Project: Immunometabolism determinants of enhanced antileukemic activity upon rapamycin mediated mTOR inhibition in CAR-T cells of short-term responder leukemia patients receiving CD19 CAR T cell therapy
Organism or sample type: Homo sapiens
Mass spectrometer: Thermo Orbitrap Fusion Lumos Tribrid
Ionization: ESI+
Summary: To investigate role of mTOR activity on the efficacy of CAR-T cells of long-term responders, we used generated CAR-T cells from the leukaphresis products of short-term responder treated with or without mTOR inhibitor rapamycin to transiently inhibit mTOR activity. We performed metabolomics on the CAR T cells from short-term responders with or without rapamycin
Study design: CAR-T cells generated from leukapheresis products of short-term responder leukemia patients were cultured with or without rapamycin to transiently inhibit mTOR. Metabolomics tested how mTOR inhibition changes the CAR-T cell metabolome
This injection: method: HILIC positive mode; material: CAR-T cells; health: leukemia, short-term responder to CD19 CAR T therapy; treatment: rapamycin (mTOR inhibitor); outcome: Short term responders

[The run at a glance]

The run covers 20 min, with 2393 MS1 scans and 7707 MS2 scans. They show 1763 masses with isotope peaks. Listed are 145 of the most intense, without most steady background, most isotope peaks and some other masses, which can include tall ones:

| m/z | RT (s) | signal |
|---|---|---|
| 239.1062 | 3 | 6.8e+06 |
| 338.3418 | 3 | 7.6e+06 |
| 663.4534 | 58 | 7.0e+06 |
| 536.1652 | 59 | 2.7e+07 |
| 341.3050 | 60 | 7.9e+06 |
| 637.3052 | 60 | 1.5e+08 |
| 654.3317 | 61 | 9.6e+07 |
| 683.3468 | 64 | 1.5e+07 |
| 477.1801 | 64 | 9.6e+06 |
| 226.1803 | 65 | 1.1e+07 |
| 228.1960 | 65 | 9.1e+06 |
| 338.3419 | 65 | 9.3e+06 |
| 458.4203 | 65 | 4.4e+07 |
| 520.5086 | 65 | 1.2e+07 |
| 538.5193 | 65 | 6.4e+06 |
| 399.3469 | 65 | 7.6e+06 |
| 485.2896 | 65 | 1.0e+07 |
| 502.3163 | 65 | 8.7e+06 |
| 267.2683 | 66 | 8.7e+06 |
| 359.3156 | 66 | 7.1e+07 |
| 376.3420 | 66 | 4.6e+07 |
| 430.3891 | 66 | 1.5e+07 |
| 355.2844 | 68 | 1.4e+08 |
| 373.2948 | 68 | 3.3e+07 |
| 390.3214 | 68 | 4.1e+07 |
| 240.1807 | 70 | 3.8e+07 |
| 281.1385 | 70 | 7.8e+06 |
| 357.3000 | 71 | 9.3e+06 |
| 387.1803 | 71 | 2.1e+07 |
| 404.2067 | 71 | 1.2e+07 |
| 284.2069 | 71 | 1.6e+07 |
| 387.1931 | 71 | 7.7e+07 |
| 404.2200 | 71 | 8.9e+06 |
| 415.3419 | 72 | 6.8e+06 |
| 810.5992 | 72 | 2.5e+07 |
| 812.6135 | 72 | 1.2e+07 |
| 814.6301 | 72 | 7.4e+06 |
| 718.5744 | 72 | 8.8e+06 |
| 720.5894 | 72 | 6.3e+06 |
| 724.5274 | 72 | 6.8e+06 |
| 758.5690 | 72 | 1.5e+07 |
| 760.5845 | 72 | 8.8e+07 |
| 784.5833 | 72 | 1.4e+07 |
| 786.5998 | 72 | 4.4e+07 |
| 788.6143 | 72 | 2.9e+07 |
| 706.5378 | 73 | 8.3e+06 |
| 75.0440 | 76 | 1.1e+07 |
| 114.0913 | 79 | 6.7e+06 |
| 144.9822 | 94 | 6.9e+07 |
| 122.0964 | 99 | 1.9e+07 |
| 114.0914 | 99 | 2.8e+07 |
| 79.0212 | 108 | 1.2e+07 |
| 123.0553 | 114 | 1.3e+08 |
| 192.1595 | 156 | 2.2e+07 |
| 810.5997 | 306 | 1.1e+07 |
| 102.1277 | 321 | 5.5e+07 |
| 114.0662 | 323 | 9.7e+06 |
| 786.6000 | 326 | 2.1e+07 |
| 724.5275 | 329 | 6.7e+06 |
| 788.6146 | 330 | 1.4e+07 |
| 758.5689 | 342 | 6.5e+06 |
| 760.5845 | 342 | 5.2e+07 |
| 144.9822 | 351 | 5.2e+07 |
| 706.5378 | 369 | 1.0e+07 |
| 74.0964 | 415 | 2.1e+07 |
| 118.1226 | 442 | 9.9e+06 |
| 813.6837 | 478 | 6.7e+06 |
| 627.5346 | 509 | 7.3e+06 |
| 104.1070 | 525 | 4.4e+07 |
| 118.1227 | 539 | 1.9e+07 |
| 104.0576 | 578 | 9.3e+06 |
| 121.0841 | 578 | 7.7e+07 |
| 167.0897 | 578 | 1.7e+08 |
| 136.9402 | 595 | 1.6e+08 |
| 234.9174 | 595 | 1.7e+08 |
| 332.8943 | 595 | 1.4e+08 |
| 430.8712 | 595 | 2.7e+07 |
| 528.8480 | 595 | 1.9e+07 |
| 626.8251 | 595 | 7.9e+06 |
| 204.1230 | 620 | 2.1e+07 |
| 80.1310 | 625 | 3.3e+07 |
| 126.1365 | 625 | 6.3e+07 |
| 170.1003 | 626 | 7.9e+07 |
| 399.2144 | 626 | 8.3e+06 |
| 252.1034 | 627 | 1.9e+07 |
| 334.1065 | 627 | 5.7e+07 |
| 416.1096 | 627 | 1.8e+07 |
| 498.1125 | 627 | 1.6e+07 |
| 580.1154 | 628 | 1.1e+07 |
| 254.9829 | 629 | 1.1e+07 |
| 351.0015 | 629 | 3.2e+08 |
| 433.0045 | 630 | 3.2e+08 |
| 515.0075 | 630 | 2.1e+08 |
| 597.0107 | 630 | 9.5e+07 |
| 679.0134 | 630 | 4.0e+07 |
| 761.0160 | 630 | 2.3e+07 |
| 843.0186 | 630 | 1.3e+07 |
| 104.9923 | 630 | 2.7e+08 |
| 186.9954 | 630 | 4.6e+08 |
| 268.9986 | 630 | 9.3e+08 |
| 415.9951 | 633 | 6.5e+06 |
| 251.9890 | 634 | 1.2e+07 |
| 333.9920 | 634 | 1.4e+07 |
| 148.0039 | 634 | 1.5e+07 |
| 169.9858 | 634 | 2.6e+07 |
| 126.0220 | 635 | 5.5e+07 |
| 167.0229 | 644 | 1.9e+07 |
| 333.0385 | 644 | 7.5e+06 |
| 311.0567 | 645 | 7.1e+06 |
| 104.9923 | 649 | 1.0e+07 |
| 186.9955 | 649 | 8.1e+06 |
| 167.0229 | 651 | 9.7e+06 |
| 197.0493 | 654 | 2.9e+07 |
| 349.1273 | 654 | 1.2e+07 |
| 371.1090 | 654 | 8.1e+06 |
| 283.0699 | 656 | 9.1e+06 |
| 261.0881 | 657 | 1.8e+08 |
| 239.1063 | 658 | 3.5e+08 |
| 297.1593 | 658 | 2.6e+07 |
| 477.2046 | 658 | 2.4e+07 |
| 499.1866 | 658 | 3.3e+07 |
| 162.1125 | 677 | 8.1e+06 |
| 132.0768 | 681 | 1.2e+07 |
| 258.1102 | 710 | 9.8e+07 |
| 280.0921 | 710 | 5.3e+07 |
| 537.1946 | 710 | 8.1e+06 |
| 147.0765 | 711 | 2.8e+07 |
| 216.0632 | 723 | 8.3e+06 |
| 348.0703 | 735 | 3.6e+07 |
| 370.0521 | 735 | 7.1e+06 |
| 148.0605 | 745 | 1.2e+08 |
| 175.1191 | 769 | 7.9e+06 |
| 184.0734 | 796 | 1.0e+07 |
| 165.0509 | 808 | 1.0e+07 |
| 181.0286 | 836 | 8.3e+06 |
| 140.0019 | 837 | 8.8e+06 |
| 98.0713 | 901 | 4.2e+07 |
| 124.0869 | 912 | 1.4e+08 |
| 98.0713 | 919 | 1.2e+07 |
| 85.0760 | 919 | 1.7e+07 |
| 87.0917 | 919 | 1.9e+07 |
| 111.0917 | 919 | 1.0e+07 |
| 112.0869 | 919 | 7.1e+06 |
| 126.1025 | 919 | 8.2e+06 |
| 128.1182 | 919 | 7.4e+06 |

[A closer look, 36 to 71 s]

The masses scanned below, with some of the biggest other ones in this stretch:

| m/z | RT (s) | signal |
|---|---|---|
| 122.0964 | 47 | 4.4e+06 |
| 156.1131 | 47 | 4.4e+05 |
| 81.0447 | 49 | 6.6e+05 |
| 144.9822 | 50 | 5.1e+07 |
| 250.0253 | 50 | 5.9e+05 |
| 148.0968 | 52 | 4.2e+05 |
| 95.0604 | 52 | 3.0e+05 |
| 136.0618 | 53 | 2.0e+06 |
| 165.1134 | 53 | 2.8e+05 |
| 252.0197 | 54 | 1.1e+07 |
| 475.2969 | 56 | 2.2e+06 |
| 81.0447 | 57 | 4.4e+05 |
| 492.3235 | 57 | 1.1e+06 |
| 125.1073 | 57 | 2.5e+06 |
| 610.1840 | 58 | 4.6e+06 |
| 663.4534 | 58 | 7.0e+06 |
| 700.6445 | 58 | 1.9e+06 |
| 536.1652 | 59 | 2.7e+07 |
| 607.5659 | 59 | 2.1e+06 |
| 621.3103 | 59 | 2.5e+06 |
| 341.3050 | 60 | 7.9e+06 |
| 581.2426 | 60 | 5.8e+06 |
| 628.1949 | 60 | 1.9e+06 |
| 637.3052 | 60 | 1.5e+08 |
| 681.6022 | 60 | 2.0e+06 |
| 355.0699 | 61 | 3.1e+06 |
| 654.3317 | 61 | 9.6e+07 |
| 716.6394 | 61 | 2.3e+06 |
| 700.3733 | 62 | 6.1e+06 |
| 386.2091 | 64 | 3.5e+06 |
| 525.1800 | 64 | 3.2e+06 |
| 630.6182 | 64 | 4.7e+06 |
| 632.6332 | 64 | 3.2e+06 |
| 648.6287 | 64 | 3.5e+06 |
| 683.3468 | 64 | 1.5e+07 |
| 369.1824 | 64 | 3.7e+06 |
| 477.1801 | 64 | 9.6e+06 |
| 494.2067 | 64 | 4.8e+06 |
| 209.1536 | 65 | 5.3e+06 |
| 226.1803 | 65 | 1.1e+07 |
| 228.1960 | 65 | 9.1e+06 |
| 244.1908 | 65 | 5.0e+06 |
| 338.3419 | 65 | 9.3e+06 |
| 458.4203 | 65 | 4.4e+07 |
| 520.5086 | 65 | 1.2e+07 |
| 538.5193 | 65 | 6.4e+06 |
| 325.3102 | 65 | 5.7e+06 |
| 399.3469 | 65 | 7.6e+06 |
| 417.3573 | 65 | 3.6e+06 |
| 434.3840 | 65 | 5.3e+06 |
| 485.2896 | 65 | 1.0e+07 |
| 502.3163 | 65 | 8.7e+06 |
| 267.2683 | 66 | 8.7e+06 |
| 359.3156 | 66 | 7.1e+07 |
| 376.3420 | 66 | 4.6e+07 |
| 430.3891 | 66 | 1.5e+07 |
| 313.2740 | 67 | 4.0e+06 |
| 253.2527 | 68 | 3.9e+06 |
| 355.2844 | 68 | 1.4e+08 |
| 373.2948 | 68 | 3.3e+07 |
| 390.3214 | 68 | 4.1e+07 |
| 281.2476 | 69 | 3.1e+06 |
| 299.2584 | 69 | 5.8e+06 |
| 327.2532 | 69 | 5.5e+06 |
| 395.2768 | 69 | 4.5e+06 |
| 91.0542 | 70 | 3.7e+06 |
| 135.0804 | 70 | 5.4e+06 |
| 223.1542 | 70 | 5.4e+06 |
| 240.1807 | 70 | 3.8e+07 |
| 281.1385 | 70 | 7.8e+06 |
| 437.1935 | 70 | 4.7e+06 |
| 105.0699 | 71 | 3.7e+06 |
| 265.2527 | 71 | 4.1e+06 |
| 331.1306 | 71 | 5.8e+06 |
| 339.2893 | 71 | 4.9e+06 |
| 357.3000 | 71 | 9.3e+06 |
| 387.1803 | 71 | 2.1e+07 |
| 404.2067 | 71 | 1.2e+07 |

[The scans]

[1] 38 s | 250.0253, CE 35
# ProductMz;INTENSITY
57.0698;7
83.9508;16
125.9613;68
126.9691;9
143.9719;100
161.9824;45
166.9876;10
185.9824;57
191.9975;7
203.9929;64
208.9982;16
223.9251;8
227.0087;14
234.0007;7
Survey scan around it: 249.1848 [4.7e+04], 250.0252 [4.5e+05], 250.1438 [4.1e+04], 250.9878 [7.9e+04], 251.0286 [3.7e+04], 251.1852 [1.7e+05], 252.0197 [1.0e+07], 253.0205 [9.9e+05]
Likely inorganic or metal-containing ion. Estimated probability 0.80.

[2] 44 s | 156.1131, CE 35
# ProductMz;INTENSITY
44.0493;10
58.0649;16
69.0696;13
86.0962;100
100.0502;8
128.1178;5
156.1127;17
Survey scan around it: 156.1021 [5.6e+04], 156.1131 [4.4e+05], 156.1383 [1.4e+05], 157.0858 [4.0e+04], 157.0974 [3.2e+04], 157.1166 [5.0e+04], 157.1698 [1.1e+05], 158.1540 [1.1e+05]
Ion C7H14N3O+, likely [M+H]+ of C7H13N3O; structure open. Estimated probability 0.99.
Assigned peaks: m/z 44.0493 C2H6N+; m/z 58.0649 C3H8N+; m/z 69.0696 C5H9+; m/z 86.0962 C5H12N+; m/z 100.0502 C3H6N3O+; m/z 128.1178 C6H14N3+; m/z 156.1127 precursor

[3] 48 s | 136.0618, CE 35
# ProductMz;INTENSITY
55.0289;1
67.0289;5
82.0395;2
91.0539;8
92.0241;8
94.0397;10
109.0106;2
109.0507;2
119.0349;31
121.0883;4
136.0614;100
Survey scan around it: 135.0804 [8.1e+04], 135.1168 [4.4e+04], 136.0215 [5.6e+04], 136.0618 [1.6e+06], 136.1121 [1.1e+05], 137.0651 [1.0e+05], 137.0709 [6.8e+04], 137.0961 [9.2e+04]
C5H5N5, [M+H]+: Adenine or an isomer (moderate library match). Nc1ncnc2[nH]cnc12. Class: Imidazopyrimidines.
Assigned peaks: m/z 55.0289 C2H3N2+; m/z 67.0289 C3H3N2+; m/z 82.0395 C3H4N3+; m/z 92.0241 C4H2N3+; m/z 94.0397 C4H4N3+; m/z 109.0507 C4H5N4+; m/z 119.0349 C5H3N4+; m/z 136.0614 precursor

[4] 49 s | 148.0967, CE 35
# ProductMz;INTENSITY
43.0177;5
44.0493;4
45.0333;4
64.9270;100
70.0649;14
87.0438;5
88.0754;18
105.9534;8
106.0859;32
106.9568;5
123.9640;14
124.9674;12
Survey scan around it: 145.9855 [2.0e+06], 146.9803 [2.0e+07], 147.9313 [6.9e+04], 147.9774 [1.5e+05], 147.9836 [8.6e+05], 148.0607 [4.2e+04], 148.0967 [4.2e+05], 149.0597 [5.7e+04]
Composition C6H14NO3+; not identified further. Some main peaks are unassigned, so the spectrum may be mixed. The spectrum may be mixed.

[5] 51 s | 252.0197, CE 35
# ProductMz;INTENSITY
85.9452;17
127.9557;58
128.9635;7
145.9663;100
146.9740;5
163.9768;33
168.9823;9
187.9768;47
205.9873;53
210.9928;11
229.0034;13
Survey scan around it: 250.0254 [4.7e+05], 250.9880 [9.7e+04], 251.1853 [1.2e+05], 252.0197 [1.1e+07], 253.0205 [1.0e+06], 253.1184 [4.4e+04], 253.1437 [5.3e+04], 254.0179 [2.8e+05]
Likely inorganic or metal-containing ion. Estimated probability 0.80.

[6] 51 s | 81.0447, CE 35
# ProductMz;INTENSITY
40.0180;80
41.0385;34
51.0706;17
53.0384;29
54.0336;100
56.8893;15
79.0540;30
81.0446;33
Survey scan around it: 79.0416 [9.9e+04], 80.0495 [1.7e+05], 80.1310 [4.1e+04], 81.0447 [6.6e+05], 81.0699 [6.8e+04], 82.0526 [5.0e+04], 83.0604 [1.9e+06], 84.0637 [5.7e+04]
Composition C4H5N2+; not identified further. Estimated probability 1.00.
Assigned peaks: m/z 40.0180 C2H2N+; m/z 41.0385 C3H5+; m/z 54.0336 C3H4N+; m/z 81.0446 precursor

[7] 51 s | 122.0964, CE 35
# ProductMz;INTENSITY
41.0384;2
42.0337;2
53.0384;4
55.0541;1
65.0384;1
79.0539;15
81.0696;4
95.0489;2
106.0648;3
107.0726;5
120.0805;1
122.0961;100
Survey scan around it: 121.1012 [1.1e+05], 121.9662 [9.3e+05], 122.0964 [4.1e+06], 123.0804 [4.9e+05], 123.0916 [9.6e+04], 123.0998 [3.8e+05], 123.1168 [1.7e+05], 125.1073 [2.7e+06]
Ion C8H12N+, likely [M+H]+ of C8H11N; structure open. Estimated probability 0.97. Likely class: Pyridines and derivatives.
Possible structures for C8H11N [M+H]+ (probability): 2,4,6-Trimethylpyridine, Cc1cc(C)nc(C)c1, p=0.47; 2,3,6-trimethylpyridine, Cc1ccc(C)c(C)n1, p=0.15; something else, p=0.38
Assigned peaks: m/z 41.0384 C3H5+; m/z 42.0337 C2H4N+; m/z 53.0384 C4H5+; m/z 55.0541 C4H7+; m/z 65.0384 C5H5+; m/z 79.0539 C6H7+; m/z 81.0696 C6H9+; m/z 106.0648 C7H8N+; m/z 107.0726 C7H9N+•; m/z 122.0961 precursor

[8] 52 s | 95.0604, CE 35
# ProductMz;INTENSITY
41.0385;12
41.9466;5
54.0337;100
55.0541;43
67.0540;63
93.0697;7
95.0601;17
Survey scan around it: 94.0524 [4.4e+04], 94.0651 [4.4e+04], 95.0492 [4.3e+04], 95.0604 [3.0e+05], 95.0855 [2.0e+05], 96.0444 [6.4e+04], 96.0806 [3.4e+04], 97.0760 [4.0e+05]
Composition C5H7N2+; not identified further. Estimated probability 0.99.
Assigned peaks: m/z 41.0385 C3H5+; m/z 54.0337 C3H4N+; m/z 55.0541 C4H7+; m/z 95.0601 precursor

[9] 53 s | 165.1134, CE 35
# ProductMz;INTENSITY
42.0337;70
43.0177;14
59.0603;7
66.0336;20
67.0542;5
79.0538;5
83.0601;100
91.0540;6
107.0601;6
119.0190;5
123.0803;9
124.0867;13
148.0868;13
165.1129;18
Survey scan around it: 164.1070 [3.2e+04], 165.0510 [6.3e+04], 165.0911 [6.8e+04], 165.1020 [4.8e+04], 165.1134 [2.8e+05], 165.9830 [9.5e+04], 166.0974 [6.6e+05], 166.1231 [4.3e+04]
Composition C8H13N4+; not identified further. Estimated probability 0.94.
Assigned peaks: m/z 42.0337 C2H4N+; m/z 59.0603 C2H7N2+; m/z 66.0336 C4H4N+; m/z 67.0542 C5H7+; m/z 79.0538 C6H7+; m/z 83.0601 C4H7N2+; m/z 107.0601 C6H7N2+; m/z 124.0867 C6H10N3+; m/z 148.0868 C8H10N3+; m/z 165.1129 precursor

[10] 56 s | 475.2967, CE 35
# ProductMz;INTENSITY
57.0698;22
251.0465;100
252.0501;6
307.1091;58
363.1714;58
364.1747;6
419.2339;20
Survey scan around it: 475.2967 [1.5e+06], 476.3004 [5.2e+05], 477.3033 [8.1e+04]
Ion C28H44O4P+, likely [M+H]+ of C28H43O4P; structure open. Estimated probability 0.89. Likely class: Organic phosphoric acids and derivatives.
Assigned peaks: m/z 57.0698 C4H9+; m/z 251.0465 C12H12O4P+; m/z 307.1091 C16H20O4P+; m/z 363.1714 C20H28O4P+; m/z 419.2339 C24H36O4P+

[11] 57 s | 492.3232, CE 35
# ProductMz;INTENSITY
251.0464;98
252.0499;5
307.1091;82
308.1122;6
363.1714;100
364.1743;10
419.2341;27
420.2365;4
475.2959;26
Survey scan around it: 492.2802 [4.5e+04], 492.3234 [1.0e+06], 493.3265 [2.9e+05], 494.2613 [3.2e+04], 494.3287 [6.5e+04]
Comes out with scan 10, and the two masses fit one molecule, C28H43O4P, as [M+H]+ there and [M+NH4]+ here. Tentatively bis(2,4-ditert-butylphenyl) hydrogen phosphate, CC(C)(C)c1ccc(OP(=O)(O)Oc2ccc(C(C)(C)C)cc2C(C)(C)C)c(C(C)(C)C)c1 (C28H43O4P, [M+NH4]+). Estimated probability 0.64. Likely class: Organic phosphoric acids and derivatives.
Possible structures for C28H43O4P [M+NH4]+ (probability): bis(2,4-ditert-butylphenyl) hydrogen phosphate, CC(C)(C)c1ccc(OP(=O)(O)Oc2ccc(C(C)(C)C)cc2C(C)(C)C)c(C(C)(C)C)c1, p=0.64; bis(2,6-ditert-butylphenyl) hydrogen phosphate, CC(C)(C)c1cccc(C(C)(C)C)c1OP(=O)(O)Oc1c(C(C)(C)C)cccc1C(C)(C)C, p=0.04; bis(3,5-ditert-butylphenyl) hydrogen phosphate, CC(C)(C)c1cc(OP(=O)(O)Oc2cc(C(C)(C)C)cc(C(C)(C)C)c2)cc(C(C)(C)C)c1, p=0.03; something else, p=0.29
Assigned peaks: m/z 251.0464 C12H12O4P+; m/z 307.1091 C16H20O4P+; m/z 363.1714 C20H28O4P+; m/z 419.2341 C24H36O4P+; m/z 475.2959 C28H44O4P+

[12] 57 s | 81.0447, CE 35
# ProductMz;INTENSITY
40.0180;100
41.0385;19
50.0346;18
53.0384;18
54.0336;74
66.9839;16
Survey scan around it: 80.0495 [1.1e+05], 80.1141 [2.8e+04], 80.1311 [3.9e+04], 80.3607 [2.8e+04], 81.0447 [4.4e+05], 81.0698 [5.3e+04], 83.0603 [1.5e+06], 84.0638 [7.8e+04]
Composition C4H5N2+; not identified further. Estimated probability 1.00.
Assigned peaks: m/z 40.0180 C2H2N+; m/z 41.0385 C3H5+; m/z 54.0336 C3H4N+

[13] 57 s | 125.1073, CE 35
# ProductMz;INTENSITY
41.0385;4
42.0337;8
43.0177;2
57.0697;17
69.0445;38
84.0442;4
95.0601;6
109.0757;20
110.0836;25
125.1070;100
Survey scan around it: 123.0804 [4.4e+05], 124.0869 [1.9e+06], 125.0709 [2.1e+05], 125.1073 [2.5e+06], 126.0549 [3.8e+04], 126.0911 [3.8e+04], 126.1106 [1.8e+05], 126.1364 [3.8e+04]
Composition C7H13N2+; not identified further. Estimated probability 1.00. Likely class: Azoles.
Assigned peaks: m/z 41.0385 C3H5+; m/z 42.0337 C2H4N+; m/z 57.0697 C4H9+; m/z 69.0445 C3H5N2+; m/z 95.0601 C5H7N2+; m/z 109.0757 C6H9N2+; m/z 125.1070 precursor

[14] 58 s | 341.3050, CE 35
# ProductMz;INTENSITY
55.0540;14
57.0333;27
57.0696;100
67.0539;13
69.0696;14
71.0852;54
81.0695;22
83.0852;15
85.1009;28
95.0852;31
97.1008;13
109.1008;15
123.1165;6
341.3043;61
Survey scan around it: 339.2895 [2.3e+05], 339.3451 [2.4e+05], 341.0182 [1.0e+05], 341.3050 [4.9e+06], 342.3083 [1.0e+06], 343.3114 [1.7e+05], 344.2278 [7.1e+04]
Composition C21H41O3+; not identified further. Estimated probability 1.00. Likely class: Glycerolipids. May be an in-source fragment.
Assigned peaks: m/z 55.0540 C4H7+; m/z 57.0333 C3H5O+; m/z 57.0696 C4H9+; m/z 67.0539 C5H7+; m/z 69.0696 C5H9+; m/z 71.0852 C5H11+; m/z 81.0695 C6H9+; m/z 83.0852 C6H11+; m/z 85.1009 C6H13+; m/z 95.0852 C7H11+; m/z 97.1008 C7H13+; m/z 109.1008 C8H13+; m/z 123.1165 C9H15+; m/z 341.3043 precursor

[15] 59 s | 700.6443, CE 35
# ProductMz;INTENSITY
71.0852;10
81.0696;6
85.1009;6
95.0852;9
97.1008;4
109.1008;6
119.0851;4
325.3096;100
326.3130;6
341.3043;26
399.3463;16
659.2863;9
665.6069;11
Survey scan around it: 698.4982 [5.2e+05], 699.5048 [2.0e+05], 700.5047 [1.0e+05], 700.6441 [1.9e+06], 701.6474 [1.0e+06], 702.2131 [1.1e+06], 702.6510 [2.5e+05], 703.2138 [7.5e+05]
Ion C42H86NO6+, likely [M+NH4]+ of C42H82O6; structure open. Estimated probability 0.97. Likely class: Glycerolipids.
Assigned peaks: m/z 71.0852 C5H11+; m/z 81.0696 C6H9+; m/z 85.1009 C6H13+; m/z 95.0852 C7H11+; m/z 97.1008 C7H13+; m/z 109.1008 C8H13+; m/z 119.0851 C9H11+; m/z 325.3096 C21H41O2+; m/z 341.3043 C21H41O3+; m/z 399.3463 C24H47O4+; m/z 665.6069 C42H81O5+

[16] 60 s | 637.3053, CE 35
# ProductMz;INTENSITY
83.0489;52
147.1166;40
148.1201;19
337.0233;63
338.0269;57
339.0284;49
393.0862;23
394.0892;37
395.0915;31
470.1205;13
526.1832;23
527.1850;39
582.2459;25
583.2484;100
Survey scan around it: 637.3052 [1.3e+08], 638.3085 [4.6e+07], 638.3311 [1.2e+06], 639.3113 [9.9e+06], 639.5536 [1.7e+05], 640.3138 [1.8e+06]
Best ion formula, uncertain: C33H51O8P2+. This ion alone may not settle the call.

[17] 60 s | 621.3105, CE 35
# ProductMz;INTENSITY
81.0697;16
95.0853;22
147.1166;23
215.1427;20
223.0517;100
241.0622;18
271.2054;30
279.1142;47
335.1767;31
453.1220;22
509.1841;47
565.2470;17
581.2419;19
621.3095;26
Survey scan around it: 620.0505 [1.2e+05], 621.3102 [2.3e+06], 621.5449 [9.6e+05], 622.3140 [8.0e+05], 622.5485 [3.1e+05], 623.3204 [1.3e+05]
Ion C33H51O7P2+, likely [M+H]+ of C33H50O7P2; structure open. Estimated probability 0.90.
Possible structures for C33H50O7P2 [M+H]+ (probability): CC(C)(C)c1ccc(OP2OCC3(CO2)COP(=O)(Oc2ccc(C(C)(C)C)cc2C(C)(C)C)OC3)c(C(C)(C)C)c1, p=0.10; something else, p=0.90
Assigned peaks: m/z 81.0697 C6H9+; m/z 95.0853 C7H11+; m/z 147.1166 C11H15+; m/z 215.1427 C15H19O+; m/z 223.0517 C11H12O3P+; m/z 241.0622 C11H14O4P+; m/z 271.2054 C19H27O+; m/z 279.1142 C15H20O3P+; m/z 335.1767 C19H28O3P+; m/z 453.1220 C21H27O7P2+; m/z 509.1841 C25H35O7P2+; m/z 565.2470 C29H43O7P2+; m/z 621.3095 precursor

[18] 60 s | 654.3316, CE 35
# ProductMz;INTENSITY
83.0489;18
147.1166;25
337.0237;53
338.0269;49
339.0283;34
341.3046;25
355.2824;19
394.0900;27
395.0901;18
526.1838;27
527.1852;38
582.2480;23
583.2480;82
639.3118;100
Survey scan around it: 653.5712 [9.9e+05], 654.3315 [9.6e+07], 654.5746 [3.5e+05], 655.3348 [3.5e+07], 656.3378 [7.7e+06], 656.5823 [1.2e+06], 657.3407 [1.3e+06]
Best ion formula, uncertain: C33H54NO8P2+. A better scan would help confirm this.

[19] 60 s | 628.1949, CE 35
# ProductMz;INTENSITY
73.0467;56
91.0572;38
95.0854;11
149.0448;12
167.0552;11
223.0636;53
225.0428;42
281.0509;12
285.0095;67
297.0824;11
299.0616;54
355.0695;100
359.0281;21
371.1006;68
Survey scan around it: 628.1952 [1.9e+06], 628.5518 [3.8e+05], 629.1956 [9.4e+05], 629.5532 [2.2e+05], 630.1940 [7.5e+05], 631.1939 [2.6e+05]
Low-mass fragments fit 95.0854 C7H11+. No confident formula. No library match.

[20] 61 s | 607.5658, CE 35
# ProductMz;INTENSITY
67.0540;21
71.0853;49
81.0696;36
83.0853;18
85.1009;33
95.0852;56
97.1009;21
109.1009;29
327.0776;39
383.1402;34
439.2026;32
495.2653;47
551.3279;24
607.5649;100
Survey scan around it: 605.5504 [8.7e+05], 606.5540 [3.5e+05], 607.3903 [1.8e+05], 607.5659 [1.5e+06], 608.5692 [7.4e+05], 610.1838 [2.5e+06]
Ion C39H75O4+, likely [M+H-H2O]+ of C39H76O5; structure open. Estimated probability 0.73. Likely class: Glycerolipids.
Assigned peaks: m/z 67.0540 C5H7+; m/z 71.0853 C5H11+; m/z 81.0696 C6H9+; m/z 83.0853 C6H11+; m/z 85.1009 C6H13+; m/z 95.0852 C7H11+; m/z 97.1009 C7H13+; m/z 109.1009 C8H13+; m/z 607.5649 precursor

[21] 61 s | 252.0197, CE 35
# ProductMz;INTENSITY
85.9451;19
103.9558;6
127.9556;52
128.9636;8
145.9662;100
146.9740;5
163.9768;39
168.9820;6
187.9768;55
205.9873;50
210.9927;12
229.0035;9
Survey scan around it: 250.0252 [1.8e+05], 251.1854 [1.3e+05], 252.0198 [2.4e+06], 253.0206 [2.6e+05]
Likely inorganic or metal-containing ion. Estimated probability 0.80.

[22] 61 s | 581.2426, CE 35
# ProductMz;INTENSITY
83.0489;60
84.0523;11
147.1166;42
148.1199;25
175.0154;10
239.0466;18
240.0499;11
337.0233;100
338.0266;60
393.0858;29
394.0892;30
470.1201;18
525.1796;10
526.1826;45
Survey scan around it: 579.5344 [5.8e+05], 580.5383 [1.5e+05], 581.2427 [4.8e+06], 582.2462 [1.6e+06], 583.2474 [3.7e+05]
Low-mass fragments fit 147.1166 C11H15+, 83.0489 C5H7O+. No confident formula. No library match.

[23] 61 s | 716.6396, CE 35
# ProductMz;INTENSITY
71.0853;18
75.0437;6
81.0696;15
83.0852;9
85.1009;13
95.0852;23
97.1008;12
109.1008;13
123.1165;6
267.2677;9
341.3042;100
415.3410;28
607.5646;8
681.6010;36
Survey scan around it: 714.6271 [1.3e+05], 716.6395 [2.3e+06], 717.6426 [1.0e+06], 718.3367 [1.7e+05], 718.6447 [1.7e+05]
Composition C42H86NO7+; not identified further. Estimated probability 0.99. Likely class: Glycerolipids.
Assigned peaks: m/z 71.0853 C5H11+; m/z 75.0437 C3H7O2+; m/z 81.0696 C6H9+; m/z 83.0852 C6H11+; m/z 85.1009 C6H13+; m/z 95.0852 C7H11+; m/z 97.1008 C7H13+; m/z 109.1008 C8H13+; m/z 123.1165 C9H15+; m/z 267.2677 C18H35O+; m/z 341.3042 C21H41O3+; m/z 415.3410 C24H47O5+; m/z 607.5646 C39H75O4+; m/z 681.6010 C42H81O6+

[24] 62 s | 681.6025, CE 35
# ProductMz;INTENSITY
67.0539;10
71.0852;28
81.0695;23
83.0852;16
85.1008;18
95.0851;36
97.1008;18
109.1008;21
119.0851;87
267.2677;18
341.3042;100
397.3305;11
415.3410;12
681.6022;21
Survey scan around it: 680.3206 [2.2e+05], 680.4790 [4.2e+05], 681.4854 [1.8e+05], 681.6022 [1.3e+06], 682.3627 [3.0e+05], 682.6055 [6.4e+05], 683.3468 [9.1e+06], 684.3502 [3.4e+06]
Comes out with scan 23, whose fragments include this mass, so it may be a piece formed before the scan. From this scan alone: Composition C42H81O6+; not identified further. Estimated probability 0.96.
Assigned peaks: m/z 67.0539 C5H7+; m/z 71.0852 C5H11+; m/z 81.0695 C6H9+; m/z 83.0852 C6H11+; m/z 85.1008 C6H13+; m/z 95.0851 C7H11+; m/z 97.1008 C7H13+; m/z 109.1008 C8H13+; m/z 119.0851 C9H11+; m/z 267.2677 C18H35O+; m/z 341.3042 C21H41O3+; m/z 397.3305 C24H45O4+; m/z 415.3410 C24H47O5+; m/z 681.6022 precursor

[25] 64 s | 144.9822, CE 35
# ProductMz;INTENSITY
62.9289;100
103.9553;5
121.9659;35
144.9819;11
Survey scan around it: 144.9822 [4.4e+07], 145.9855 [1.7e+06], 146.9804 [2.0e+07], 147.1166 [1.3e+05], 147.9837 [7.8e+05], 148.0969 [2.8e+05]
Likely inorganic or metal-containing ion. Estimated probability 0.80.

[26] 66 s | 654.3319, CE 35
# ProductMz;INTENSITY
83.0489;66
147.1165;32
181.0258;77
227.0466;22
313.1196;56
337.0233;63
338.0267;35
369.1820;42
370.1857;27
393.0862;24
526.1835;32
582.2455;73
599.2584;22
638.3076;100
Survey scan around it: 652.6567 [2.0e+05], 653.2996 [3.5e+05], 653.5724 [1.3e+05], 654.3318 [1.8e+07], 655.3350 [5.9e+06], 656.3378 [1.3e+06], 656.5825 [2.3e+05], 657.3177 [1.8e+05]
Best ion formula, uncertain: C33H54NO8P2+. A better scan would help confirm this. Estimated probability 0.76.
Assigned peaks: m/z 83.0489 C5H7O+; m/z 147.1165 C11H15+; m/z 181.0258 C5H10O5P+; m/z 227.0466 C10H12O4P+; m/z 313.1196 C15H22O5P+; m/z 337.0233 C11H15O8P2+; m/z 369.1820 C19H30O5P+; m/z 393.0862 C15H23O8P2+

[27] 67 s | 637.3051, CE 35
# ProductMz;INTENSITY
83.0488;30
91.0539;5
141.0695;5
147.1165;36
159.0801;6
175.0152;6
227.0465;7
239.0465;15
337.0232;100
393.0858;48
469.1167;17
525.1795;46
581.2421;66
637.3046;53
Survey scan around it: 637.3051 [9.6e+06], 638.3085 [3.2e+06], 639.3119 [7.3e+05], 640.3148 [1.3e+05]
Best ion formula, uncertain: C33H51O8P2+. Estimated probability 0.58.
Possible structures for C33H50O8P2 [M+H]+ (probability): CC(C)(C)c1ccc(OP2(=O)OCC3(CO2)COP(=O)(Oc2ccc(C(C)(C)C)cc2C(C)(C)C)OC3)c(C(C)(C)C)c1, p=0.47; something else, p=0.53
Assigned peaks: m/z 83.0488 C5H7O+; m/z 91.0539 C7H7+; m/z 141.0695 C11H9+; m/z 147.1165 C11H15+; m/z 159.0801 C11H11O+; m/z 175.0152 C6H8O4P+; m/z 227.0465 C10H12O4P+; m/z 239.0465 C11H12O4P+; m/z 337.0232 C11H15O8P2+; m/z 393.0858 C15H23O8P2+; m/z 469.1167 C21H27O8P2+; m/z 525.1795 C25H35O8P2+; m/z 581.2421 C29H43O8P2+; m/z 637.3046 precursor

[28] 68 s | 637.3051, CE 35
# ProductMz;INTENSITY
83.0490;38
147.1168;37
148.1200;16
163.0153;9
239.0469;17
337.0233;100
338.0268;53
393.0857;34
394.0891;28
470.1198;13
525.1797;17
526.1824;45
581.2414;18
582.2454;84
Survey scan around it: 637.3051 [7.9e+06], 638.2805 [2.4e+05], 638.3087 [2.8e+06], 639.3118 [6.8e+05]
Best ion formula, uncertain: C33H51O8P2+. Estimated probability 0.59.
Possible structures for C33H50O8P2 [M+H]+ (probability): CC(C)(C)c1ccc(OP2(=O)OCC3(CO2)COP(=O)(Oc2ccc(C(C)(C)C)cc2C(C)(C)C)OC3)c(C(C)(C)C)c1, p=0.21; CC(C)(C)c1cccc(C(C)(C)C)c1OP1(=O)OCC2(CO1)COP(=O)(Oc1c(C(C)(C)C)cccc1C(C)(C)C)OC2 (in silico), p=0.06; something else, p=0.73
Assigned peaks: m/z 83.0490 C5H7O+; m/z 147.1168 C11H15+; m/z 163.0153 C5H8O4P+; m/z 239.0469 C11H12O4P+; m/z 337.0233 C11H15O8P2+; m/z 393.0857 C15H23O8P2+; m/z 525.1797 C25H35O8P2+; m/z 581.2414 C29H43O8P2+

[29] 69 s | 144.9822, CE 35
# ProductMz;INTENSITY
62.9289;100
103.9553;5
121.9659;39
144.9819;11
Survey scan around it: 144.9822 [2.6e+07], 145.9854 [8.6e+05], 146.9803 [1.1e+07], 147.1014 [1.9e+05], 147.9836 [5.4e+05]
Likely inorganic or metal-containing ion. Estimated probability 0.80.

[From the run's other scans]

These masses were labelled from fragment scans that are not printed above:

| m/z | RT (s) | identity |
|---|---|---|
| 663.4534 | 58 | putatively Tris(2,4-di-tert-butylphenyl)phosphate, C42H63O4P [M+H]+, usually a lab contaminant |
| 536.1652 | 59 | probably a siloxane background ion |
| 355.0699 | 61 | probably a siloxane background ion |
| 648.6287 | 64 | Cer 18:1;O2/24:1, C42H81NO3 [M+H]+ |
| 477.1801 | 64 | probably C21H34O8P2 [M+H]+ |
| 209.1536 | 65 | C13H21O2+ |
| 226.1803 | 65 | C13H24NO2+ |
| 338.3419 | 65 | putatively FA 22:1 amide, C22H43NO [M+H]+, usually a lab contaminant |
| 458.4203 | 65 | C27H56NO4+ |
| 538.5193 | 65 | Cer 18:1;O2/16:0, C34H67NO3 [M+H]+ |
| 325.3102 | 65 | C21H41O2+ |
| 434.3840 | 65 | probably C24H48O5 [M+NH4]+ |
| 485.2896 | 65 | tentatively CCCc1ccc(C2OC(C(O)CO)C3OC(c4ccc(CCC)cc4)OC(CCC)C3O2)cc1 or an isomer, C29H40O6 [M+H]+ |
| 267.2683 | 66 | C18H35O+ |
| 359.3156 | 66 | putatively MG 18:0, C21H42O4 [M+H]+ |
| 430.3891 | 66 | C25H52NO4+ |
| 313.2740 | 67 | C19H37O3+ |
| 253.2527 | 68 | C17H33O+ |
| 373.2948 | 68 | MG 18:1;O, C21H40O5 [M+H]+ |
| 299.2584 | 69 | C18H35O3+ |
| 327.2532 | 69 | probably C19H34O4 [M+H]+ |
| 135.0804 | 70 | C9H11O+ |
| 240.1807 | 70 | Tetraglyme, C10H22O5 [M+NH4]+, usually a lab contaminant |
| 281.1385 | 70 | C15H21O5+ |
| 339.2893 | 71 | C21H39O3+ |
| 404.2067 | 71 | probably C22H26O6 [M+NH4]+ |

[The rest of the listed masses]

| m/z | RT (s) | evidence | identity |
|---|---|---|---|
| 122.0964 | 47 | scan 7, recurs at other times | probably C8H11N [M+H]+ (perhaps background, or a peak's tail) |
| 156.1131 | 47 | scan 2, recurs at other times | probably C7H13N3O [M+H]+ (perhaps background, or a peak's tail) |
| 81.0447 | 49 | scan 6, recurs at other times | C4H5N2+ (perhaps background, or a peak's tail) |
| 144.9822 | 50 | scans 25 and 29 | probably an inorganic or metal-containing ion |
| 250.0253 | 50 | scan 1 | probably an inorganic or metal-containing ion |
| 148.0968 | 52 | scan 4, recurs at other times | probably C6H14NO3+ (the spectrum may be mixed) (perhaps background, or a peak's tail) |
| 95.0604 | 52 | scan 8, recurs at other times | C5H7N2+ (perhaps background, or a peak's tail) |
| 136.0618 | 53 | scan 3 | tentatively Adenine or an isomer, C5H5N5 [M+H]+ |
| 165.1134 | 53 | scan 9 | C8H13N4+ |
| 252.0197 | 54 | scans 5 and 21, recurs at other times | probably an inorganic or metal-containing ion (perhaps background, or a peak's tail) |
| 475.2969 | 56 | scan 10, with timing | probably [M+H]+ of the molecule that gives 492.3235 (C28H43O4P), usually a lab contaminant |
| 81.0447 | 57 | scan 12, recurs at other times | C4H5N2+ (perhaps background, or a peak's tail) |
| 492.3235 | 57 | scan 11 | tentatively bis(2,4-ditert-butylphenyl) hydrogen phosphate, C28H43O4P [M+NH4]+, usually a lab contaminant |
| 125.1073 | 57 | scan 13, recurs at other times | C7H13N2+ (perhaps background, or a peak's tail) |
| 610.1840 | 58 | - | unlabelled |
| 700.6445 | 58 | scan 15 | probably C42H82O6 [M+NH4]+ |
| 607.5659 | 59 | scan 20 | probably C39H76O5 [M+H-H2O]+ |
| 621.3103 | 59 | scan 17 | probably C33H50O7P2 [M+H]+ |
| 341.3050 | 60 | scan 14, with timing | C21H41O3+, probably an in-source fragment of the molecule that gives 654.3317 (tentatively C33H54NO8P2+) |
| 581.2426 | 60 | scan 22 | unlabelled |
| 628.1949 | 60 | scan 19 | unlabelled |
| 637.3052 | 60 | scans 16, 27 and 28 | tentatively C33H51O8P2+ |
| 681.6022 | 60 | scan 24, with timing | C42H81O6+, probably an in-source fragment of the molecule that gives 716.6394 (C42H86NO7+) |
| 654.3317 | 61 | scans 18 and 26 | tentatively C33H54NO8P2+ |
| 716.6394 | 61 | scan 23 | C42H86NO7+ |
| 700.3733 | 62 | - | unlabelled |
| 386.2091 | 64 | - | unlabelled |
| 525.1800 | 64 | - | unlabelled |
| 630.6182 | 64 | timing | probably [M+H-H2O]+ of the molecule that gives 648.6287 (Cer 18:1;O2/24:1) |
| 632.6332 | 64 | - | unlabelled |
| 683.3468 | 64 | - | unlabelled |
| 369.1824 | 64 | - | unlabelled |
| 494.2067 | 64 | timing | probably [M+NH4]+ of the molecule that gives 477.1801 (C21H34O8P2) |
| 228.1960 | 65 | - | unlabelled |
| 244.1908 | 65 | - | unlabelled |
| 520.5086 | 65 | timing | probably [M+H-H2O]+ of the molecule that gives 538.5193 (Cer 18:1;O2/16:0) |
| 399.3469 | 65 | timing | probably [M+H-H2O]+ of the molecule that gives 434.3840 (C24H48O5) |
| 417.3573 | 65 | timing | probably [M+H]+ of the molecule that gives 434.3840 (C24H48O5) |
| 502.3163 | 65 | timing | probably [M+NH4]+ of the molecule that gives 485.2896 (C29H40O6) |
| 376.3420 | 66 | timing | probably [M+NH4]+ of the molecule that gives 359.3156 (putatively MG 18:0) |
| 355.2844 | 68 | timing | probably [M+H-H2O]+ of the molecule that gives 373.2948 (MG 18:1;O) |
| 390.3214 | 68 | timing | probably [M+NH4]+ of the molecule that gives 373.2948 (MG 18:1;O) |
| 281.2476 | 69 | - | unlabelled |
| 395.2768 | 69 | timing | probably [M+Na]+ of the molecule that gives 373.2948 (MG 18:1;O) |
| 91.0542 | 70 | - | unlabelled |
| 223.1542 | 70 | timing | probably [M+H]+ of the molecule that gives 240.1807 (Tetraglyme), usually a lab contaminant |
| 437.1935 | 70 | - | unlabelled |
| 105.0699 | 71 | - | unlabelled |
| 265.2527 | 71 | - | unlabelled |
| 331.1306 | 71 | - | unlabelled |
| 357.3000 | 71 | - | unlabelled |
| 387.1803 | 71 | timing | probably [M+H]+ of the molecule that gives 404.2067 (C22H26O6) |

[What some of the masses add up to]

- At 57 s, 2 masses probably come from one molecule, tentatively bis(2,4-ditert-butylphenyl) hydrogen phosphate (C28H43O4P), usually a lab contaminant: 492.3235 [M+NH4]+ and 475.2969 [M+H]+.
- At 64 s, 2 masses probably come from one molecule, Cer 18:1;O2/24:1 (C42H81NO3): 648.6287 [M+H]+ and 630.6182 [M+H-H2O]+.
- At 64 s, 2 masses probably come from one molecule, C21H34O8P2: 477.1801 [M+H]+ and 494.2067 [M+NH4]+.
- At 65 s, 2 masses probably come from one molecule, Cer 18:1;O2/16:0 (C34H67NO3): 538.5193 [M+H]+ and 520.5086 [M+H-H2O]+.
- At 65 s, 2 masses probably come from one molecule, tentatively CCCc1ccc(C2OC(C(O)CO)C3OC(c4ccc(CCC)cc4)OC(CCC)C3O2)cc1 or an isomer (C29H40O6): 485.2896 [M+H]+ and 502.3163 [M+NH4]+.
- At 65 s, 3 masses probably come from one molecule, C24H48O5: 434.3840 [M+NH4]+, 417.3573 [M+H]+ and 399.3469 [M+H-H2O]+.
- At 66 s, 2 masses probably come from one molecule, putatively MG 18:0 (C21H42O4): 359.3156 [M+H]+ and 376.3420 [M+NH4]+.
- At 68 s, 4 masses probably come from one molecule, MG 18:1;O (C21H40O5): 373.2948 [M+H]+, 395.2768 [M+Na]+, 390.3214 [M+NH4]+ and 355.2844 [M+H-H2O]+.
- At 70 s, 2 masses probably come from one molecule, Tetraglyme (C10H22O5), usually a lab contaminant: 240.1807 [M+NH4]+ and 223.1542 [M+H]+.
- At 71 s, 2 masses probably come from one molecule, C22H26O6: 404.2067 [M+NH4]+ and 387.1803 [M+H]+.